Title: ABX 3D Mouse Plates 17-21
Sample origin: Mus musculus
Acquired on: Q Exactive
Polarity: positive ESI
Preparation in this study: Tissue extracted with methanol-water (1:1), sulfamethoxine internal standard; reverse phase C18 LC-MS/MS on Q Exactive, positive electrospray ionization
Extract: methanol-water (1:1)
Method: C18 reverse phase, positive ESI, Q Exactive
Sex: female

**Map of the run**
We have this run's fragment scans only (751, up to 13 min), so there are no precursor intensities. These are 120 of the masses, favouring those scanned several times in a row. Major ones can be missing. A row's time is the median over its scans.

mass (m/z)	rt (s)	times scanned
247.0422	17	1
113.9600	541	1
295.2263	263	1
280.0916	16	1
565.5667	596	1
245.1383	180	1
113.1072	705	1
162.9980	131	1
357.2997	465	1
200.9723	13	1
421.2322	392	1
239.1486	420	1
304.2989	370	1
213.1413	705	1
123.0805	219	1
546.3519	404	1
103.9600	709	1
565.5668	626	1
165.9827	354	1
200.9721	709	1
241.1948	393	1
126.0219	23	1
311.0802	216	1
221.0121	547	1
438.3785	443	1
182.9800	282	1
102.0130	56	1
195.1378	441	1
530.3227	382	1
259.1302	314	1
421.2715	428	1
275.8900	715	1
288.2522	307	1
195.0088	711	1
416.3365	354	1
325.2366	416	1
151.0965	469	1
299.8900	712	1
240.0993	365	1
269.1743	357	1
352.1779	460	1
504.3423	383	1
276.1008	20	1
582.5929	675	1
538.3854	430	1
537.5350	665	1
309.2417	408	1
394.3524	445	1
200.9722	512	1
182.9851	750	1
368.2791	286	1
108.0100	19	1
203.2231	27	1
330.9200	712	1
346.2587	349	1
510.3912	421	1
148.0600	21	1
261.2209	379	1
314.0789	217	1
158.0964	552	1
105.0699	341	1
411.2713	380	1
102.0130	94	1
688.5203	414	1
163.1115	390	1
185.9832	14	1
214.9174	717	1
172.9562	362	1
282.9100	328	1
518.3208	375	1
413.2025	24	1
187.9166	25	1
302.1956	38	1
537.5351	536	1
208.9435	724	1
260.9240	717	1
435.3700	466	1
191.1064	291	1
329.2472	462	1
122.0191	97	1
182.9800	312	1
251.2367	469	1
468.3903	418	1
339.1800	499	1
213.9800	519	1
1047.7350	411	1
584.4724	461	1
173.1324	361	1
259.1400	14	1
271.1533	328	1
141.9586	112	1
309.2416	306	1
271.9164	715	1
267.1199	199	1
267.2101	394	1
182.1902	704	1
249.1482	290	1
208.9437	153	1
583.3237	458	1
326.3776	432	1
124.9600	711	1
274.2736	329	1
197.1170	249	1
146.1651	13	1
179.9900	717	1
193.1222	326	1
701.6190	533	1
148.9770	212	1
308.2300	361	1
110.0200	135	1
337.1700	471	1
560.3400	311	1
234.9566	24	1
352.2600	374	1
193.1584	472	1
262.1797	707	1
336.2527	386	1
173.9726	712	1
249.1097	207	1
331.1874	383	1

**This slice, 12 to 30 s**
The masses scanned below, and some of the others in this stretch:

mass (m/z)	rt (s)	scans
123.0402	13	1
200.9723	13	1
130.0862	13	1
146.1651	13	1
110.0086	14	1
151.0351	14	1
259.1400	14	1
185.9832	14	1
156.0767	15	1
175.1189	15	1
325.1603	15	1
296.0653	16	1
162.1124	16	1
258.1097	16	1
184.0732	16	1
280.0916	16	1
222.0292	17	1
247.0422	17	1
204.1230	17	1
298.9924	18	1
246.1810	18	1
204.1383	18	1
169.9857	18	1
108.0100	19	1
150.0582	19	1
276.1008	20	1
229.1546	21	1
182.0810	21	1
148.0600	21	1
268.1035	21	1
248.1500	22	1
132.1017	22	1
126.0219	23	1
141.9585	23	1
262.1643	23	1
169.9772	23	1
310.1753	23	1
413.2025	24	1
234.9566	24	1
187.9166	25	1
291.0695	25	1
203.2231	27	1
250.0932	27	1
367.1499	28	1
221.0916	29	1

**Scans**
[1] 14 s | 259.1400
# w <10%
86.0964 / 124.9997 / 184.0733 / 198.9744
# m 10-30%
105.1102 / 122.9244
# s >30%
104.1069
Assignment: Small ions: 104.1069 C5H14NO+, 86.0964 C5H12N+. Commonly read as 104.1069 (choline), though other structures fit. Formula candidates: C10H19N4O4+, score 0.27.

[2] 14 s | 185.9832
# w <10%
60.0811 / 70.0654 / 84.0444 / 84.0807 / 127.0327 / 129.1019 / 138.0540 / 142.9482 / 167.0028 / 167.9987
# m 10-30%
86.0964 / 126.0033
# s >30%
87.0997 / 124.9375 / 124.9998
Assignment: Unknown.

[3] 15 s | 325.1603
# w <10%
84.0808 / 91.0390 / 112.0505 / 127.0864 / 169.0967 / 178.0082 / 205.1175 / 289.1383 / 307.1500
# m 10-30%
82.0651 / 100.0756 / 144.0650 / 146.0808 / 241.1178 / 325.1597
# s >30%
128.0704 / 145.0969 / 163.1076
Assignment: Neutral losses: C6H10O5 to 163.1076, C6H12O6 to 145.0969. [M+H]+ of C12H24N2O8; probably 5-(beta-galactosyloxy)-lysine, NCC(CCC(N)C(=O)O)OC1OC(CO)C(O)C(O)C1O or a near isomer.

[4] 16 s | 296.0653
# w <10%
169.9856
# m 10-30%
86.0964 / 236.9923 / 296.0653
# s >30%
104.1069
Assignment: Neutral losses: C3H9N to 236.9923. Fragment formulas: 236.9923 C5H11KO6P+, 104.1069 C5H14NO+, 86.0964 C5H12N+. Likely Glycero-3-phosphocholine, C[N+](C)(C)CCOP(=O)([O-])OCC(O)CO (C8H20NO6P, [M+K]+).
Candidates for C8H20NO6P [M+K]+, with the chance of each: 78% Glycero-3-phosphocholine, C[N+](C)(C)CCOP(=O)([O-])OCC(O)CO; 22% none of these

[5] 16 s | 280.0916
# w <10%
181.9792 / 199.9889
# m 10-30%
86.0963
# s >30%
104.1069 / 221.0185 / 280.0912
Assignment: Elutes with scan 4, and the two masses fit one molecule, C8H20NO6P, as [M+K]+ there and [M+Na]+ here. Best structure, with high confidence: Glycero-3-phosphocholine, C[N+](C)(C)CCOP(=O)([O-])OCC(O)CO (C8H20NO6P, [M+Na]+).
Candidates for C8H20NO6P [M+Na]+, with the chance of each: 98% Glycero-3-phosphocholine, C[N+](C)(C)CCOP(=O)([O-])OCC(O)CO; 2% none of these

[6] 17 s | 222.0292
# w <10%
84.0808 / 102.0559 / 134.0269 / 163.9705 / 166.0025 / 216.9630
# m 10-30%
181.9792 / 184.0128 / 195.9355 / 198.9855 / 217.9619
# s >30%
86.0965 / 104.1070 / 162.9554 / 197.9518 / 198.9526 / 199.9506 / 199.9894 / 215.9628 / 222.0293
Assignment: Neutral losses: C3H9N to 162.9554. [M+K]+ of C5H14NO4P; best candidate, uncertain: Phosphocholine, C[N+](C)(C)CCOP(=O)([O-])O.

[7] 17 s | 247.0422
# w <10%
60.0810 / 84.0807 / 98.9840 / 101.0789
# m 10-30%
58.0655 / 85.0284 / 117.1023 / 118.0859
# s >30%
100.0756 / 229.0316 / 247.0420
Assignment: Neutral losses: H2O to 229.0316. Small ions: 85.0284 C4H5O2+. Commonly read as 85.0284 (the acylcarnitine marker), though other structures fit. Formula candidates: C5H15N2O5S2+, score 0.21.

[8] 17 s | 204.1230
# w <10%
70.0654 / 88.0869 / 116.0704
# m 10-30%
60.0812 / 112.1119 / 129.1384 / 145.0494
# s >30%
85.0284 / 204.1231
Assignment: Neutral losses: C3H9N to 145.0494. [M]+ of C9H18NO4; a weak lead is Acetylcarnitine, CC(=O)OC(CC(=O)O)C[N+](C)(C)C or something close to it.

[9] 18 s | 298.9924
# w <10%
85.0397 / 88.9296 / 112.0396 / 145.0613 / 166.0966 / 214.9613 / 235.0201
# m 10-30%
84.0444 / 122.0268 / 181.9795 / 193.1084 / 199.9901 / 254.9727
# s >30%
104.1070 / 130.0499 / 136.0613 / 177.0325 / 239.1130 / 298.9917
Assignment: Small ions: 85.0397 C3H5N2O+, 84.0444 C4H6NO+.

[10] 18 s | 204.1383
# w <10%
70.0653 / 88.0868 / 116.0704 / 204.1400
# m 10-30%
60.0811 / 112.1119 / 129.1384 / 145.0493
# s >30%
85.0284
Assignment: Small ions: 129.1384 C7H17N2+, 112.1119 C7H14N+, 70.0653 C4H8N+, 60.0811 C3H10N+.

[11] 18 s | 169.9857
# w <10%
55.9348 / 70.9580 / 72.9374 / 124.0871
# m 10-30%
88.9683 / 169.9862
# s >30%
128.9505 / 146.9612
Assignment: Likely inorganic or metal-containing ion.

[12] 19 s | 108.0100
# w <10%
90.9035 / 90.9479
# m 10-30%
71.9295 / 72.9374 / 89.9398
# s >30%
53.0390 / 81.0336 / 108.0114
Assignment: Unknown.

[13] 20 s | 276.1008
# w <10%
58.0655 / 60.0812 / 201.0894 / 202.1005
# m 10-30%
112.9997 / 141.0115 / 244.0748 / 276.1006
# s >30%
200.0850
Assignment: Neutral losses: CH4O to 244.0748. Small ions: 60.0812 C3H10N+. Formula candidates: C10H18N3O4S+, score 0.79. If right, neutral C10H17N3O4S, [M+H]+.

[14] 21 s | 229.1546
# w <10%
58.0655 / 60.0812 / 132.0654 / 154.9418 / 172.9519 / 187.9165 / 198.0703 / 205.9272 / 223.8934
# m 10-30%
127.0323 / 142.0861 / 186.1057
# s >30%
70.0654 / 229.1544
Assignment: Ion formula C11H21N2O3+; adduct and structure open. A better scan would help confirm this.

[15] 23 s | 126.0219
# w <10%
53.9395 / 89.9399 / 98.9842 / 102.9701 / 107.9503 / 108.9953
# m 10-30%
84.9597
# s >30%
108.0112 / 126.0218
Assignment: Fragments: 108.9953 C2H5O3S+, 108.0112 C2H6NO2S+. Best structure, with high confidence: Taurine, NCCS(=O)(=O)O (C2H7NO3S, [M+H]+).
Candidates for C2H7NO3S [M+H]+, with the chance of each: 95% Taurine, NCCS(=O)(=O)O; 5% none of these

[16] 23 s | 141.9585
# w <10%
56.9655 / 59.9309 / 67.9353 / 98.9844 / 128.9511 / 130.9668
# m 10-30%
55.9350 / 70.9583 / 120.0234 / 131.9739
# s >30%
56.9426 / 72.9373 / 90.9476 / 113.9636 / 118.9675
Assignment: Likely inorganic or metal-containing ion.

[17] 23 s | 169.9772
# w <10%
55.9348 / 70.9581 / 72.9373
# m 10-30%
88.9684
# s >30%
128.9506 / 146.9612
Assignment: Likely inorganic or metal-containing ion.

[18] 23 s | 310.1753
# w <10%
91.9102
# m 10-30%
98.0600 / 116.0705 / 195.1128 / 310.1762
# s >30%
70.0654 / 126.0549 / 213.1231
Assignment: [M+H]+ of C15H23N3O4; probably Pro-Pro-Pro, O=C(O)C1CCCN1C(=O)C1CCCN1C(=O)C1CCCN1 or a near isomer.

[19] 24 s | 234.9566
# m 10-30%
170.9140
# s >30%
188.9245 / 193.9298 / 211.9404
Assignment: Likely inorganic or metal-containing ion.

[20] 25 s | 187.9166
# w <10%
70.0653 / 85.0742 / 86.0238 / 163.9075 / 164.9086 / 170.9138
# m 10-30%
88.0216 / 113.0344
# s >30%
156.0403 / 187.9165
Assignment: No annotation.

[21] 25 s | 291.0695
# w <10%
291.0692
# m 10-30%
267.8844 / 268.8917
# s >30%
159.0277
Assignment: Neutral losses: C5H8O4 to 159.0277. [M+Na]+ of C10H12N4O5; best candidate, uncertain: Inosine, O=c1nc[nH]c2c1ncn2C1OC(CO)C(O)C1O.
Candidates for C10H12N4O5 [M+Na]+, with the chance of each: 59% Inosine, O=c1nc[nH]c2c1ncn2C1OC(CO)C(O)C1O; 5% O=C1N=CN=C2C1C=NN2C1OC(CO)C(O)C1O; 36% none of these

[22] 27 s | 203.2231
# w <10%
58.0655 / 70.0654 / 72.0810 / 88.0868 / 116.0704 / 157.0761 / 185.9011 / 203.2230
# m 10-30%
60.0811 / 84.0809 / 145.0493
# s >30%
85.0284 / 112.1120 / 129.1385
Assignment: Best structure, with high confidence: Spermine, NCCCNCCCCNCCCN (C10H26N4, [M+H]+). Some main peaks are unassigned, so the spectrum may be mixed.

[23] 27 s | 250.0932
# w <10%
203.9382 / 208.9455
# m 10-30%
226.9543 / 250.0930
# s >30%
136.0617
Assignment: Tentative composition C10H12N5O3+. A better scan would help confirm this.
Candidates for C10H11N5O3 [M+H]+, with the chance of each: 10% Nc1ncnc2c1ncn2C1OC(CO)C2OC21; 4% 2-(6-aminopurin-9-yl)-5-methylideneoxolane-3,4-diol, C=C1OC(n2cnc3c(N)ncnc32)C(O)C1O; 3% 2-(6-aminopurin-9-yl)-5-methyl-2,3-dihydrofuran-3,4-diol, CC1=C(O)C(O)C(n2cnc3c(N)ncnc32)O1; 83% none of these

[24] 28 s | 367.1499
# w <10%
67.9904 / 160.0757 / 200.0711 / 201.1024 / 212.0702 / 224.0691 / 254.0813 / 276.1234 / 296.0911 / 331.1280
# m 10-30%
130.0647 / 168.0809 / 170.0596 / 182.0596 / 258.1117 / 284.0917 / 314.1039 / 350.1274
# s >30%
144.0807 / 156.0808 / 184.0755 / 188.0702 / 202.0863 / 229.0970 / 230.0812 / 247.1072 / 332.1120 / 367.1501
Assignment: Neutral losses: H2O + NH3 to 332.1120. Small ions: 168.0809 C12H10N+, 156.0808 C11H10N+, 144.0807 C10H10N+, 130.0647 C9H8N+. Formula candidates: C17H23N2O7+, score 0.80. If right, neutral C17H22N2O7, [M+H]+.

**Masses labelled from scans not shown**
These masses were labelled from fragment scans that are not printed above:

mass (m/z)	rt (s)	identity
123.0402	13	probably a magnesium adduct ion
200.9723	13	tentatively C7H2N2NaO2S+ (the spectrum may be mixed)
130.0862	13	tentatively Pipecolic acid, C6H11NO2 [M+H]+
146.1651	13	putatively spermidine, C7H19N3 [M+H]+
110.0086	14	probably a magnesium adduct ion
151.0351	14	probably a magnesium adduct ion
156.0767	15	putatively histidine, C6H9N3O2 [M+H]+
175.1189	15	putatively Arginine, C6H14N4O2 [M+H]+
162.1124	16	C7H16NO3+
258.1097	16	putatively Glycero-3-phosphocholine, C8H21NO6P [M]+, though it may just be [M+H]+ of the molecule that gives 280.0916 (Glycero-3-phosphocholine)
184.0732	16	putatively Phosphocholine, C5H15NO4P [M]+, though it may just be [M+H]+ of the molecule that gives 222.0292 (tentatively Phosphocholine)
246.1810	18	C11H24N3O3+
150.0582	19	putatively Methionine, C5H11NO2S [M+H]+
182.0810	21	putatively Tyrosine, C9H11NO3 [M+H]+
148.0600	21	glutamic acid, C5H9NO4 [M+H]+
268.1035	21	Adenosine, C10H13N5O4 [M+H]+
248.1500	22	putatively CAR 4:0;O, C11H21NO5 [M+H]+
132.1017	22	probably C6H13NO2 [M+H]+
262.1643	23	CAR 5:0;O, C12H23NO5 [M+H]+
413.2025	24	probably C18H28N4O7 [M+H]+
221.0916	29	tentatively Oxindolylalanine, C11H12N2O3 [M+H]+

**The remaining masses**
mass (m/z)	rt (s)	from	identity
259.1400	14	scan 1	unassigned
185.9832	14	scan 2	unassigned
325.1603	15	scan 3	likely 5-(beta-galactosyloxy)-lysine or an isomer, C12H24N2O8 [M+H]+
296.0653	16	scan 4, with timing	probably [M+K]+ of the molecule that gives 280.0916 (Glycero-3-phosphocholine)
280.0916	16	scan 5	Glycero-3-phosphocholine, C8H20NO6P [M+Na]+
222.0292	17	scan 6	tentatively Phosphocholine, C5H14NO4P [M+K]+
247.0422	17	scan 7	unassigned
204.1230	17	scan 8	tentatively Acetylcarnitine or an isomer, C9H18NO4 [M]+
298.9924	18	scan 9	unassigned
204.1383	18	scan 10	unassigned
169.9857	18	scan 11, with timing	probably [M+2Na-H]+ of the molecule that gives 126.0219 (Taurine)
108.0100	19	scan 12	unassigned
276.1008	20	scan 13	unassigned
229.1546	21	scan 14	probably C11H21N2O3+
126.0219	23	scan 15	Taurine, C2H7NO3S [M+H]+
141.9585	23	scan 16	probably an inorganic or metal-containing ion
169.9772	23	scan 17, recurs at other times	probably an inorganic or metal-containing ion (perhaps background, or a peak's tail)
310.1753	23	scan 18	likely Pro-Pro-Pro or an isomer, C15H23N3O4 [M+H]+
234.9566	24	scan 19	probably an inorganic or metal-containing ion
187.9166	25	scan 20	unassigned
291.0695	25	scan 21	tentatively Inosine, C10H12N4O5 [M+Na]+
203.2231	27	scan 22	likely Spermine, C10H26N4 [M+H]+ (the spectrum may be mixed)
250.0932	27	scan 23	tentatively C10H12N5O3+
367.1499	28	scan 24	unassigned

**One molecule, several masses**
- At 16 s, 2 masses probably come from one molecule, Glycero-3-phosphocholine (C8H20NO6P): 280.0916 [M+Na]+ and 296.0653 [M+K]+.
- At 23 s, 2 masses probably come from one molecule, Taurine (C2H7NO3S): 126.0219 [M+H]+ and 169.9857 [M+2Na-H]+.